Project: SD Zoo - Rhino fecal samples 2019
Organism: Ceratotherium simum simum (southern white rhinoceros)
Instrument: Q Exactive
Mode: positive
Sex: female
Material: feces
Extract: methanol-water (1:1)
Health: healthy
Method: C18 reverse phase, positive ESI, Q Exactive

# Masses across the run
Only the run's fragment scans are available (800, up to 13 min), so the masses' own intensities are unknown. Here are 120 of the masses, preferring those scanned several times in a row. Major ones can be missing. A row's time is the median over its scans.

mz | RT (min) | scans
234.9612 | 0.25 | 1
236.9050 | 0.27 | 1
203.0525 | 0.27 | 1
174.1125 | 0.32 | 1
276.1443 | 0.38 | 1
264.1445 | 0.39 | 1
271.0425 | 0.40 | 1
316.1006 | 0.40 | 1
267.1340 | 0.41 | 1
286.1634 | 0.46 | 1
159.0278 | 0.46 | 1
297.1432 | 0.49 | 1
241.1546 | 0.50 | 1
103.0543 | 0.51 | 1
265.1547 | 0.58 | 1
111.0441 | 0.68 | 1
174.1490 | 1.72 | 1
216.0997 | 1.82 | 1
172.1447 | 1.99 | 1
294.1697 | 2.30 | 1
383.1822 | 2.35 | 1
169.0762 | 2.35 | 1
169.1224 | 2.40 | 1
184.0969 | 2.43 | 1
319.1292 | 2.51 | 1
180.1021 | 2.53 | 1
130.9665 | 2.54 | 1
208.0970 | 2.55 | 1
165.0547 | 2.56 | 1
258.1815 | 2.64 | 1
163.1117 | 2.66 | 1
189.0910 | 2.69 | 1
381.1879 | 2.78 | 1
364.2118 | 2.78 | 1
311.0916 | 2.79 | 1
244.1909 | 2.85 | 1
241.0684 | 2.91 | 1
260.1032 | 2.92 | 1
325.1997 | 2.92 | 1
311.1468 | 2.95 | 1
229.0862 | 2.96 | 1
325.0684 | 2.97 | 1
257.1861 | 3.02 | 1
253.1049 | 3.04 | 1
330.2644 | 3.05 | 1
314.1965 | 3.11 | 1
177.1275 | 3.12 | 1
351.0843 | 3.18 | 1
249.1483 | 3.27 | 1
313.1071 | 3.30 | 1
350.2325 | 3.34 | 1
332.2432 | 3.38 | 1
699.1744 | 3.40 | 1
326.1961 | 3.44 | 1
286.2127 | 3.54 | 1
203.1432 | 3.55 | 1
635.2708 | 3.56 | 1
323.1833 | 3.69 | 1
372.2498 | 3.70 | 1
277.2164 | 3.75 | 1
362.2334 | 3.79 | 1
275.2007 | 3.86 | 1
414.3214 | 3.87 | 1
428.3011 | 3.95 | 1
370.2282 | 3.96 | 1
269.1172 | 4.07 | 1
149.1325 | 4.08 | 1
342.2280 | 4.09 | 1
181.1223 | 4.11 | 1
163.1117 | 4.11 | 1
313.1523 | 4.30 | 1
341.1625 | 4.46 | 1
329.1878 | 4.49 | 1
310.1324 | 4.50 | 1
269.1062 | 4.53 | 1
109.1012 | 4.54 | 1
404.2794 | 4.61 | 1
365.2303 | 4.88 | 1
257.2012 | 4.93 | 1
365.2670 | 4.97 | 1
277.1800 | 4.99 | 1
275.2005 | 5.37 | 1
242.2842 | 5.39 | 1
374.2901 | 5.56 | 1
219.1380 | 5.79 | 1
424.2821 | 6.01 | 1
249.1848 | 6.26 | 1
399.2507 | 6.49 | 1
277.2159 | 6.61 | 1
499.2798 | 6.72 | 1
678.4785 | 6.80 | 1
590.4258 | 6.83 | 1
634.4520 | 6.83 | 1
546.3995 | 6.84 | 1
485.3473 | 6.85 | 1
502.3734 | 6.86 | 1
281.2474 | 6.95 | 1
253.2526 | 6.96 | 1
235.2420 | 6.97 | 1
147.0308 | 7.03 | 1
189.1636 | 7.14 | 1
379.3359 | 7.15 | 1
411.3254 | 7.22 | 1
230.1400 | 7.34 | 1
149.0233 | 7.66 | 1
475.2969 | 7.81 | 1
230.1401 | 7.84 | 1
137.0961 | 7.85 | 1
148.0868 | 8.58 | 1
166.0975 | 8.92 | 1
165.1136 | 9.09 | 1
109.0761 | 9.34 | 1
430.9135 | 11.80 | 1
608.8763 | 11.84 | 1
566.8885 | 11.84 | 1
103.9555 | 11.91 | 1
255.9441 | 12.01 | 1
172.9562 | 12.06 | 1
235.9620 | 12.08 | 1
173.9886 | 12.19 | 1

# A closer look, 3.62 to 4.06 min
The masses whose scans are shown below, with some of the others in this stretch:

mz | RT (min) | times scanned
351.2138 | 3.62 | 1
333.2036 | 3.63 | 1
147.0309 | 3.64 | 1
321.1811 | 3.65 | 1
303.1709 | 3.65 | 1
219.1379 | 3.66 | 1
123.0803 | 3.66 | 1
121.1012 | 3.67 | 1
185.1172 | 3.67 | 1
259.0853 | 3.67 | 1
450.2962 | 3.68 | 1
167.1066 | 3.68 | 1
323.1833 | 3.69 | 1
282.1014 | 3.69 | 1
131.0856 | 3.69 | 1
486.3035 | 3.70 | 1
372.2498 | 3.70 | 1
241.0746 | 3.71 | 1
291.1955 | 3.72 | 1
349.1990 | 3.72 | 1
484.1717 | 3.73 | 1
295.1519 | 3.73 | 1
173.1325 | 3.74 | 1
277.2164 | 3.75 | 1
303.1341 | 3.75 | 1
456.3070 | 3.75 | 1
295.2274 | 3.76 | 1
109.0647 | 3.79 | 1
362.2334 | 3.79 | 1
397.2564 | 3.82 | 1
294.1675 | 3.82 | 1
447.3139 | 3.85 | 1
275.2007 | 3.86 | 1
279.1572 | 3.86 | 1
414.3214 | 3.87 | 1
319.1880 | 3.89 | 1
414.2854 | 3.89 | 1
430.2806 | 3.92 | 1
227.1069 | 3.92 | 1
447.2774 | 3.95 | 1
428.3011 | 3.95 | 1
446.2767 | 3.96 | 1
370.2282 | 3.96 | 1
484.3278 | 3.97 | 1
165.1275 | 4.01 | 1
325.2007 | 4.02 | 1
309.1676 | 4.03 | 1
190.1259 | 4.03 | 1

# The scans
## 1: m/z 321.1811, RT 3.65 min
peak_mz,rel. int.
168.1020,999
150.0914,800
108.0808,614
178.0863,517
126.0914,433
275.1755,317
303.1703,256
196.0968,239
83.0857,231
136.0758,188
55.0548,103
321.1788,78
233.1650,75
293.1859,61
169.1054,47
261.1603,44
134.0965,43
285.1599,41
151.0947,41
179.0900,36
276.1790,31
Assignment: C17H25N2O4+; most likely C17H24N2O4 as [M+H]+. No structure assigned. (p = 0.92).
Assigned peaks: m/z 55.0548 C4H7+; m/z 83.0857 C6H11+; m/z 108.0808 C7H10N+; m/z 126.0914 C7H12NO+ (loss of C10H13NO3); m/z 134.0965 C9H12N+ (loss of C8H13NO4); m/z 136.0758 C8H10NO+ (loss of C9H15NO3); m/z 150.0914 C9H12NO+ (loss of C8H13NO3); m/z 168.1020 C9H14NO2+ (loss of C8H11NO2); m/z 178.0863 C10H12NO2+ (loss of C7H13NO2); m/z 196.0968 C10H14NO3+ (loss of C7H11NO); m/z 233.1650 C14H21N2O+ (loss of C3H4O3); m/z 261.1603 C15H21N2O2+ (loss of C2H4O2); m/z 275.1755 C16H23N2O2+ (loss of CH2O2); m/z 285.1599 C17H21N2O2+ (loss of 2 H2O); m/z 293.1859 C16H25N2O3+ (loss of CO); m/z 303.1703 C17H23N2O3+ (loss of H2O); m/z 321.1788 C17H25N2O4+ precursor

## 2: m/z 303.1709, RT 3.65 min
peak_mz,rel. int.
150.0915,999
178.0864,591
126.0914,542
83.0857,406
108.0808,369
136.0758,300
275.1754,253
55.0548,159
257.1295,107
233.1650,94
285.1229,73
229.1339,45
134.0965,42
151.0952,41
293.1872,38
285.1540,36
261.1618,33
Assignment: Elutes with scan 1, and the two masses fit one molecule, C17H24N2O4, as [M+H]+ there and [M+H-H2O]+ here. So this ion is probably C17H23N2O3+.
Assigned peaks: m/z 55.0548 C4H7+; m/z 83.0857 C6H11+; m/z 108.0808 C7H10N+ (loss of C10H13NO3); m/z 126.0914 C7H12NO+ (loss of C10H11NO2); m/z 134.0965 C9H12N+ (loss of C8H11NO3); m/z 136.0758 C8H10NO+ (loss of C9H13NO2); m/z 150.0915 C9H12NO+ (loss of C8H11NO2); m/z 178.0864 C10H12NO2+ (loss of C7H11NO); m/z 229.1339 C14H17N2O+ (loss of C3H6O2); m/z 233.1650 C14H21N2O+ (loss of C3H2O2); m/z 257.1295 C15H17N2O2+ (loss of C2H6O); m/z 275.1754 C16H23N2O2+ (loss of CO)

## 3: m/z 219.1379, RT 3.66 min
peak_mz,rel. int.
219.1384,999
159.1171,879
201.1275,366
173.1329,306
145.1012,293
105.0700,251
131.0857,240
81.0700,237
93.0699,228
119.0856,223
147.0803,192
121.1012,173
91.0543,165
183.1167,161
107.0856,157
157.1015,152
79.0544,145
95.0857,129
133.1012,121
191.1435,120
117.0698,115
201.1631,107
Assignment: The ion is C14H19O2+. (p = 1.00).
Assigned peaks: m/z 79.0544 C6H7+ (loss of C8H12O2); m/z 81.0700 C6H9+ (loss of C8H10O2); m/z 91.0543 C7H7+ (loss of C7H12O2); m/z 93.0699 C7H9+ (loss of C7H10O2); m/z 95.0857 C7H11+ (loss of C7H8O2); m/z 105.0700 C8H9+ (loss of C6H10O2); m/z 107.0856 C8H11+ (loss of C6H8O2); m/z 117.0698 C9H9+ (loss of C5H10O2); m/z 119.0856 C9H11+ (loss of C5H8O2); m/z 121.1012 C9H13+ (loss of C5H6O2); m/z 131.0857 C10H11+ (loss of C4H8O2); m/z 133.1012 C10H13+ (loss of C4H6O2); m/z 145.1012 C11H13+ (loss of C3H6O2); m/z 147.0803 C10H11O+ (loss of C4H8O); m/z 157.1015 C12H13+ (loss of C2H6O2); m/z 159.1171 C12H15+ (loss of C2H4O2); m/z 173.1329 C13H17+ (loss of CH2O2); m/z 183.1167 C14H15+ (loss of 2 H2O); m/z 191.1435 C13H19O+ (loss of CO); m/z 201.1275 C14H17O+ (loss of H2O); m/z 219.1384 C14H19O2+ precursor

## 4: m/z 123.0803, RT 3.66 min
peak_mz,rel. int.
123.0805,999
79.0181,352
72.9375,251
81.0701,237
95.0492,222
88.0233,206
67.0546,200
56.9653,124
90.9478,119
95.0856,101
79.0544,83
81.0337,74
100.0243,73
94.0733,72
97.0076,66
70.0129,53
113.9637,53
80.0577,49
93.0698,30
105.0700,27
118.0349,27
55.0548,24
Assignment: C8H11O+; most likely C8H10O as [M+H]+. No structure assigned. (p = 0.99).
Assigned peaks: m/z 55.0548 C4H7+ (loss of C4H4O); m/z 67.0546 C5H7+ (loss of C3H4O); m/z 79.0181 C5H3O+ (loss of C3H8); m/z 79.0544 C6H7+ (loss of C2H4O); m/z 81.0337 C5H5O+ (loss of C3H6); m/z 81.0701 C6H9+ (loss of C2H2O); m/z 93.0698 C7H9+ (loss of CH2O); m/z 95.0492 C6H7O+ (loss of C2H4); m/z 95.0856 C7H11+ (loss of CO); m/z 105.0700 C8H9+ (loss of H2O); m/z 123.0805 C8H11O+ precursor

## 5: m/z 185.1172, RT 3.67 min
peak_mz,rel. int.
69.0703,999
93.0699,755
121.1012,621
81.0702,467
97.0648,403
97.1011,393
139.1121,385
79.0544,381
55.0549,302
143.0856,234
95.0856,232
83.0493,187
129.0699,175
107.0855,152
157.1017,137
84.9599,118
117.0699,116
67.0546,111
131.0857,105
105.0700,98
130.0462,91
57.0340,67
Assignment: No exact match. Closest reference: 10-Methoxy-10-oxodecanoic acid, COC(=O)CCCCCCCCC(=O)O ([M+H-H2O]+ 199.1329), shifted by -14.0157 (-CH2). Ion formula C10H17O3+. The formula is firmer than the structure.
Assigned peaks: m/z 55.0549 C4H7+ (loss of C6H10O3); m/z 57.0340 C3H5O+ (loss of C7H12O2); m/z 67.0546 C5H7+ (loss of C5H10O3); m/z 69.0703 C5H9+ (loss of C5H8O3); m/z 79.0544 C6H7+ (loss of C4H10O3); m/z 81.0702 C6H9+ (loss of C4H8O3); m/z 83.0493 C5H7O+ (loss of C5H10O2); m/z 93.0699 C7H9+ (loss of C3H8O3); m/z 95.0856 C7H11+ (loss of C3H6O3); m/z 97.0648 C6H9O+ (loss of C4H8O2); m/z 97.1011 C7H13+ (loss of C3H4O3); m/z 105.0700 C8H9+; m/z 107.0855 C8H11+ (loss of C2H6O3); m/z 117.0699 C9H9+; m/z 121.1012 C9H13+ (loss of CH2O2 + H2O); m/z 131.0857 C10H11+ (loss of 3 H2O); m/z 139.1121 C9H15O+ (loss of CH2O2)

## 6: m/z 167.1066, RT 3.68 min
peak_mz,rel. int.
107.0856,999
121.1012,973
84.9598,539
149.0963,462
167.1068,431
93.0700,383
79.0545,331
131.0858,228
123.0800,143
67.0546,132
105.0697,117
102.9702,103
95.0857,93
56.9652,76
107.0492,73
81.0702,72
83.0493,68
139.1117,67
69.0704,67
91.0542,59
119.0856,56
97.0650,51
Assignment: The ion is C10H15O2+. (p = 1.00).
Assigned peaks: m/z 67.0546 C5H7+ (loss of C5H8O2); m/z 69.0704 C5H9+ (loss of C5H6O2); m/z 79.0545 C6H7+ (loss of C4H8O2); m/z 81.0702 C6H9+ (loss of C4H6O2); m/z 83.0493 C5H7O+ (loss of C5H8O); m/z 91.0542 C7H7+ (loss of C3H8O2); m/z 93.0700 C7H9+ (loss of C3H6O2); m/z 95.0857 C7H11+ (loss of C3H4O2); m/z 97.0650 C6H9O+ (loss of C4H6O); m/z 105.0697 C8H9+ (loss of C2H6O2); m/z 107.0492 C7H7O+ (loss of C3H8O); m/z 107.0856 C8H11+ (loss of C2H4O2); m/z 119.0856 C9H11+ (loss of CH4O2); m/z 121.1012 C9H13+ (loss of CH2O2); m/z 123.0800 C8H11O+ (loss of C2H4O); m/z 131.0858 C10H11+ (loss of 2 H2O); m/z 139.1117 C9H15O+ (loss of CO); m/z 149.0963 C10H13O+ (loss of H2O); m/z 167.1068 C10H15O2+ precursor

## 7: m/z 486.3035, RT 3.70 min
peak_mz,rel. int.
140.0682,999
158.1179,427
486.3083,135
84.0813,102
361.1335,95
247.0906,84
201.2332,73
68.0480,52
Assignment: By mass alone: 158.1179 C8H16NO2+, 84.0813 C5H10N+.

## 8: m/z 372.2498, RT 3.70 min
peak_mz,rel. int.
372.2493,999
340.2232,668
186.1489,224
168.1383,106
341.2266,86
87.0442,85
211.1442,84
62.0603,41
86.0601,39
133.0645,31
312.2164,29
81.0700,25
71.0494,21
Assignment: Neutral losses: CH4O to 340.2232. By mass alone: 168.1383 C10H18NO+, 87.0442 C4H7O2+, 86.0601 C4H8NO+, 62.0603 C2H8NO+. Tentative formulas, best first: C18H34N3O5+ 0.11.

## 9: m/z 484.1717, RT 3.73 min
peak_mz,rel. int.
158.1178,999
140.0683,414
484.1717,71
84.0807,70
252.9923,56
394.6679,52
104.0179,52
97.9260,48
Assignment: By mass alone: 158.1178 C8H16NO2+, 84.0807 C5H10N+.

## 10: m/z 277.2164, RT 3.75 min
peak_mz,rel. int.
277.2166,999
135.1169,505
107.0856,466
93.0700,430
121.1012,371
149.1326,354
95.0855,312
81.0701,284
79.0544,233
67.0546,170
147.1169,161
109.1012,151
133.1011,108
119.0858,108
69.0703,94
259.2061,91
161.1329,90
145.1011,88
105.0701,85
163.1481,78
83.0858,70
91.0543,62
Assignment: The ion is C18H29O2+. (p = 1.00).
Assigned peaks: m/z 67.0546 C5H7+; m/z 69.0703 C5H9+; m/z 79.0544 C6H7+ (loss of C12H22O2); m/z 81.0701 C6H9+ (loss of C12H20O2); m/z 83.0858 C6H11+ (loss of C12H18O2); m/z 91.0543 C7H7+ (loss of C11H22O2); m/z 93.0700 C7H9+ (loss of C11H20O2); m/z 95.0855 C7H11+ (loss of C11H18O2); m/z 105.0701 C8H9+ (loss of C10H20O2); m/z 107.0856 C8H11+ (loss of C10H18O2); m/z 109.1012 C8H13+ (loss of C10H16O2); m/z 119.0858 C9H11+ (loss of C9H18O2); m/z 121.1012 C9H13+ (loss of C9H16O2); m/z 133.1011 C10H13+ (loss of C8H16O2); m/z 135.1169 C10H15+ (loss of C8H14O2); m/z 145.1011 C11H13+ (loss of C7H16O2); m/z 147.1169 C11H15+ (loss of C7H14O2); m/z 149.1326 C11H17+ (loss of C7H12O2); m/z 161.1329 C12H17+ (loss of C6H12O2); m/z 163.1481 C12H19+ (loss of C6H10O2); m/z 259.2061 C18H27O+ (loss of H2O); m/z 277.2166 C18H29O2+ precursor

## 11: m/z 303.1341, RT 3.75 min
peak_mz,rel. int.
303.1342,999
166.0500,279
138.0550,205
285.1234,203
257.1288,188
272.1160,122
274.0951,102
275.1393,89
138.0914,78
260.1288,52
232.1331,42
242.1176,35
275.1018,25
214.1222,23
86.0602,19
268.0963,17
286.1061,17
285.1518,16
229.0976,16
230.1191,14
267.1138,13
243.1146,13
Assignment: C16H19N2O4+; most likely C16H18N2O4 as [M+H]+. No structure assigned. (p = 0.85).
Assigned peaks: m/z 86.0602 C4H8NO+; m/z 138.0550 C7H8NO2+ (loss of C9H11NO2); m/z 138.0914 C8H12NO+ (loss of C8H7NO3); m/z 166.0500 C8H8NO3+ (loss of C8H11NO); m/z 214.1222 C14H16NO+ (loss of C2H3NO3); m/z 229.0976 C13H13N2O2+ (loss of C3H6O2); m/z 232.1331 C14H18NO2+ (loss of C2HNO2); m/z 242.1176 C15H16NO2+ (loss of CH3NO2); m/z 257.1288 C15H17N2O2+ (loss of CH2O2); m/z 260.1288 C15H18NO3+ (loss of HNCO); m/z 267.1138 C16H15N2O2+ (loss of 2 H2O); m/z 268.0963 C16H14NO3+ (loss of H2O + NH3); m/z 272.1160 C15H16N2O3+•; m/z 274.0951 C14H14N2O4+•; m/z 275.1393 C15H19N2O3+ (loss of CO); m/z 285.1234 C16H17N2O3+ (loss of H2O); m/z 303.1342 C16H19N2O4+ precursor

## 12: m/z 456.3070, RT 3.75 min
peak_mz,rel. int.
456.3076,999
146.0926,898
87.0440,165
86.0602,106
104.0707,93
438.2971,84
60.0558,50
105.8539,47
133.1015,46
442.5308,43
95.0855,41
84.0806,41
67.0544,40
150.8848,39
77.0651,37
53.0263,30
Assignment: Level 4: C23H41N3O6 | [M+H]+.
Assigned peaks: m/z 67.0544 C5H7+; m/z 84.0806 C5H10N+; m/z 86.0602 C4H8NO+; m/z 87.0440 C4H7O2+; m/z 95.0855 C7H11+; m/z 104.0707 C4H10NO2+; m/z 133.1015 C10H13+; m/z 146.0926 C5H12N3O2+; m/z 438.2971 C23H40N3O5+ (loss of H2O); m/z 456.3076 C23H42N3O6+ precursor

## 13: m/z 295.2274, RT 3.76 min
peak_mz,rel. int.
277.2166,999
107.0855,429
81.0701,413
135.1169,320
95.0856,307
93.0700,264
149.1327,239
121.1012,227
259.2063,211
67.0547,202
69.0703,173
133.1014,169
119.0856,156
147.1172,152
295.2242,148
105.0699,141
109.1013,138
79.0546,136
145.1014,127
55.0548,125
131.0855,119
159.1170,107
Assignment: The ion is C18H31O3+. (p = 1.00).
Assigned peaks: m/z 55.0548 C4H7+; m/z 67.0547 C5H7+; m/z 69.0703 C5H9+; m/z 79.0546 C6H7+; m/z 81.0701 C6H9+; m/z 93.0700 C7H9+; m/z 95.0856 C7H11+; m/z 105.0699 C8H9+ (loss of C10H22O3); m/z 107.0855 C8H11+ (loss of C10H20O3); m/z 109.1013 C8H13+ (loss of C10H18O3); m/z 119.0856 C9H11+ (loss of C9H20O3); m/z 121.1012 C9H13+ (loss of C9H18O3); m/z 131.0855 C10H11+; m/z 133.1014 C10H13+ (loss of C8H18O3); m/z 135.1169 C10H15+ (loss of C8H16O3); m/z 145.1014 C11H13+; m/z 147.1172 C11H15+ (loss of C7H16O3); m/z 149.1327 C11H17+ (loss of C7H14O3); m/z 159.1170 C12H15+; m/z 259.2063 C18H27O+ (loss of 2 H2O); m/z 277.2166 C18H29O2+ (loss of H2O); m/z 295.2242 C18H31O3+ precursor

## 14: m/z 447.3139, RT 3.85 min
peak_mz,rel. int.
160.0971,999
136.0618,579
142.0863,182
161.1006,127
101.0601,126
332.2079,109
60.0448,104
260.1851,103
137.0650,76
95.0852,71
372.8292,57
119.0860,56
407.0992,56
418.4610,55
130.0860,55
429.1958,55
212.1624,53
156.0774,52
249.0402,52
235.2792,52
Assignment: By mass alone: 160.0971 C7H14NO3+, 142.0863 C7H12NO2+, 136.0618 C5H6N5+, 130.0860 C6H12NO2+, 119.0860 C9H11+, 101.0601 C5H9O2+, 95.0852 C7H11+, 60.0448 C2H6NO+.

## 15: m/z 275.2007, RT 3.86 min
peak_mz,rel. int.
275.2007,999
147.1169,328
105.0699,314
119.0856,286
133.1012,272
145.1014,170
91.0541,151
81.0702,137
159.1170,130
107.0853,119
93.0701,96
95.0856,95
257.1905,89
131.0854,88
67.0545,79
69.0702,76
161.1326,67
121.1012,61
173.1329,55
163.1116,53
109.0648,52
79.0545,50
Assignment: The ion is C18H27O2+. (p = 1.00). Likely class: Fatty Acyls.
Assigned peaks: m/z 67.0545 C5H7+; m/z 69.0702 C5H9+; m/z 79.0545 C6H7+ (loss of C12H20O2); m/z 81.0702 C6H9+ (loss of C12H18O2); m/z 91.0541 C7H7+ (loss of C11H20O2); m/z 93.0701 C7H9+ (loss of C11H18O2); m/z 95.0856 C7H11+ (loss of C11H16O2); m/z 105.0699 C8H9+ (loss of C10H18O2); m/z 107.0853 C8H11+ (loss of C10H16O2); m/z 109.0648 C7H9O+ (loss of C11H18O); m/z 119.0856 C9H11+ (loss of C9H16O2); m/z 121.1012 C9H13+ (loss of C9H14O2); m/z 131.0854 C10H11+ (loss of C8H16O2); m/z 133.1012 C10H13+ (loss of C8H14O2); m/z 145.1014 C11H13+ (loss of C7H14O2); m/z 147.1169 C11H15+ (loss of C7H12O2); m/z 159.1170 C12H15+ (loss of C6H12O2); m/z 161.1326 C12H17+ (loss of C6H10O2); m/z 163.1116 C11H15O+ (loss of C7H12O); m/z 173.1329 C13H17+ (loss of C5H10O2); m/z 257.1905 C18H25O+ (loss of H2O); m/z 275.2007 C18H27O2+ precursor

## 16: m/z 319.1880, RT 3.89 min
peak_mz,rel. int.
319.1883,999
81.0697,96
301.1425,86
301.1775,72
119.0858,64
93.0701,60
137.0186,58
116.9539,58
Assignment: Ion formula probably C17H28NaO4+. (p = 0.71).
Assigned peaks: m/z 81.0697 C6H9+; m/z 93.0701 C7H9+; m/z 119.0858 C9H11+; m/z 301.1775 C17H26NaO3+ (loss of H2O); m/z 319.1883 C17H28NaO4+ precursor

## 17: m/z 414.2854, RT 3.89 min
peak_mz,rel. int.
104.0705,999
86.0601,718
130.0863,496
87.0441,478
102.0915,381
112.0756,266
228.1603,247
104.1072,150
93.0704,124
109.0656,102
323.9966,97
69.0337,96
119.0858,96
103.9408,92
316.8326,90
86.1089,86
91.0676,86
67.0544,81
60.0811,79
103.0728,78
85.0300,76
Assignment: Ion formula probably C22H40NO6+. (p = 0.65).
Assigned peaks: m/z 60.0811 C3H10N+; m/z 67.0544 C5H7+; m/z 69.0337 C4H5O+; m/z 86.0601 C4H8NO+; m/z 87.0441 C4H7O2+; m/z 93.0704 C7H9+; m/z 102.0915 C5H12NO+; m/z 104.0705 C4H10NO2+; m/z 104.1072 C5H14NO+; m/z 109.0656 C7H9O+; m/z 112.0756 C6H10NO+; m/z 119.0858 C9H11+; m/z 130.0863 C6H12NO2+; m/z 228.1603 C12H22NO3+ (loss of C10H18O3)

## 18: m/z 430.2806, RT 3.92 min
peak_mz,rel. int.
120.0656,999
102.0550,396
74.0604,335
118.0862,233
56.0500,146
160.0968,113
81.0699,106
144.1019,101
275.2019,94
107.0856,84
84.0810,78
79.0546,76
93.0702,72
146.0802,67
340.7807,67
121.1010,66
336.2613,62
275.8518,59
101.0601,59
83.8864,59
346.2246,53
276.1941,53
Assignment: By mass alone: 160.0968 C7H14NO3+, 144.1019 C7H14NO2+, 121.1010 C9H13+, 120.0656 C4H10NO3+, 118.0862 C5H12NO2+, 107.0856 C8H11+, 102.0550 C4H8NO2+, 101.0601 C5H9O2+, 93.0702 C7H9+, 84.0810 C5H10N+, 81.0699 C6H9+, 79.0546 C6H7+, 74.0604 C3H8NO+, 56.0500 C3H6N+. Tentative formulas, best first: C22H40NO7+ 0.34.

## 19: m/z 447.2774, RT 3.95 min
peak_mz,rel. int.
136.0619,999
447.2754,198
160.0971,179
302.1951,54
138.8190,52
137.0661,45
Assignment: By mass alone: 160.0971 C7H14NO3+, 136.0619 C5H6N5+.

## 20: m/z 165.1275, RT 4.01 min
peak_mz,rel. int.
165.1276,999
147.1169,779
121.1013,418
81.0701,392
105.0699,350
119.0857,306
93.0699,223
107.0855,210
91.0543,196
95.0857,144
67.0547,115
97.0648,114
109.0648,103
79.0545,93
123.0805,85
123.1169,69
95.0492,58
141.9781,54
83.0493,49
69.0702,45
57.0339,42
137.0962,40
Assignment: The ion is C11H17O+. (p = 1.00). Likely class: Organooxygen compounds.
Assigned peaks: m/z 57.0339 C3H5O+ (loss of C8H12); m/z 67.0547 C5H7+ (loss of C6H10O); m/z 69.0702 C5H9+ (loss of C6H8O); m/z 79.0545 C6H7+ (loss of C5H10O); m/z 81.0701 C6H9+ (loss of C5H8O); m/z 83.0493 C5H7O+ (loss of C6H10); m/z 91.0543 C7H7+ (loss of C4H10O); m/z 93.0699 C7H9+ (loss of C4H8O); m/z 95.0492 C6H7O+ (loss of C5H10); m/z 95.0857 C7H11+ (loss of C4H6O); m/z 97.0648 C6H9O+ (loss of C5H8); m/z 105.0699 C8H9+ (loss of C3H8O); m/z 107.0855 C8H11+ (loss of C3H6O); m/z 109.0648 C7H9O+ (loss of C4H8); m/z 119.0857 C9H11+ (loss of C2H6O); m/z 121.1013 C9H13+ (loss of C2H4O); m/z 123.0805 C8H11O+ (loss of C3H6); m/z 123.1169 C9H15+ (loss of C2H2O); m/z 137.0962 C9H13O+ (loss of C2H4); m/z 147.1169 C11H15+ (loss of H2O); m/z 165.1276 C11H17O+ precursor

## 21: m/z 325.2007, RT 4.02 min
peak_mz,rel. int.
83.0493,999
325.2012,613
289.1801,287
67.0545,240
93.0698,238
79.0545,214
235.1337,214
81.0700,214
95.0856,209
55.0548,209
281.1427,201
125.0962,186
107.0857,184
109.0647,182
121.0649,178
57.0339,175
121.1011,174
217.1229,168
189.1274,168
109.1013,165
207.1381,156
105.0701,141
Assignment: Ion formula probably C18H29O5+. (p = 0.74).
Assigned peaks: m/z 55.0548 C4H7+; m/z 57.0339 C3H5O+; m/z 67.0545 C5H7+; m/z 79.0545 C6H7+; m/z 81.0700 C6H9+; m/z 83.0493 C5H7O+; m/z 93.0698 C7H9+; m/z 95.0856 C7H11+; m/z 105.0701 C8H9+; m/z 107.0857 C8H11+; m/z 109.0647 C7H9O+; m/z 109.1013 C8H13+; m/z 121.0649 C8H9O+; m/z 121.1011 C9H13+; m/z 125.0962 C8H13O+; m/z 189.1274 C13H17O+ (loss of C5H12O4); m/z 207.1381 C13H19O2+ (loss of C5H10O3); m/z 235.1337 C14H19O3+ (loss of C4H10O2); m/z 289.1801 C18H25O3+ (loss of 2 H2O); m/z 325.2012 C18H29O5+ precursor

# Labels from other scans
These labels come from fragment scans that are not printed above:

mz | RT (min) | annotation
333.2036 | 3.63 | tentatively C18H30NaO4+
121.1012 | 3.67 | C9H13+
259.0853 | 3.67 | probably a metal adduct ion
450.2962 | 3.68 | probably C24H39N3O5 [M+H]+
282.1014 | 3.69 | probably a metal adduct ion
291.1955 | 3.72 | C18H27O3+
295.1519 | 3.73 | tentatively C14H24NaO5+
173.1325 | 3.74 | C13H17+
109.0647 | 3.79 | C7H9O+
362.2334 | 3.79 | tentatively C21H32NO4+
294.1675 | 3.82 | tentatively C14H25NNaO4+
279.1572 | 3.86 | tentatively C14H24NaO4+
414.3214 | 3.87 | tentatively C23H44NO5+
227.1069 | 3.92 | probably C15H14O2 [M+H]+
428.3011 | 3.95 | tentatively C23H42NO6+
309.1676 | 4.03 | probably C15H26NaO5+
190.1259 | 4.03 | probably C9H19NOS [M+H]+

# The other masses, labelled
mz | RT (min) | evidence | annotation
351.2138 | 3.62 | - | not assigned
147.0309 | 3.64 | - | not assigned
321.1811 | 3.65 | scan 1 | probably C17H24N2O4 [M+H]+
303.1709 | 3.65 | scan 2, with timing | probably [M+H-H2O]+ of the molecule that gives 321.1811 (C17H24N2O4)
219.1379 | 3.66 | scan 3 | C14H19O2+
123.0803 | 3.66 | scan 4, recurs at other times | probably C8H10O [M+H]+ (perhaps background, or a peak's tail)
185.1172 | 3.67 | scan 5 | C10H17O3+
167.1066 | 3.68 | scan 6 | C10H15O2+
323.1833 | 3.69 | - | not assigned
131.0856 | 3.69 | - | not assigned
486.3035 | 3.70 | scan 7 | not assigned
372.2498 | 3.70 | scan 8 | not assigned
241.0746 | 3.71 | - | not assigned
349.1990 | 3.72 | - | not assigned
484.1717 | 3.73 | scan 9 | not assigned
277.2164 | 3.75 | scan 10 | C18H29O2+
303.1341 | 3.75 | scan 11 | probably C16H18N2O4 [M+H]+
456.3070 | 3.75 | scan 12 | probably C23H41N3O6 [M+H]+
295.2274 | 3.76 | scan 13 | C18H31O3+
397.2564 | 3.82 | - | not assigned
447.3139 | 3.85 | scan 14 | not assigned
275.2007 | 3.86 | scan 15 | C18H27O2+
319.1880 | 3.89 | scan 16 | tentatively C17H28NaO4+
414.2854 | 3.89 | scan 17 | tentatively C22H40NO6+
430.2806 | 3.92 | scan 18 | not assigned
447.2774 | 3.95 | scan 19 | not assigned
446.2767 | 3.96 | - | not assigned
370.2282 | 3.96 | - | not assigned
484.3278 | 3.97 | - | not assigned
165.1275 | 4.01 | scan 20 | C11H17O+
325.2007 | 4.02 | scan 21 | tentatively C18H29O5+

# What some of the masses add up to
- At 3.65 min, 2 masses probably come from one molecule, C17H24N2O4: 321.1811 [M+H]+ and 303.1709 [M+H-H2O]+.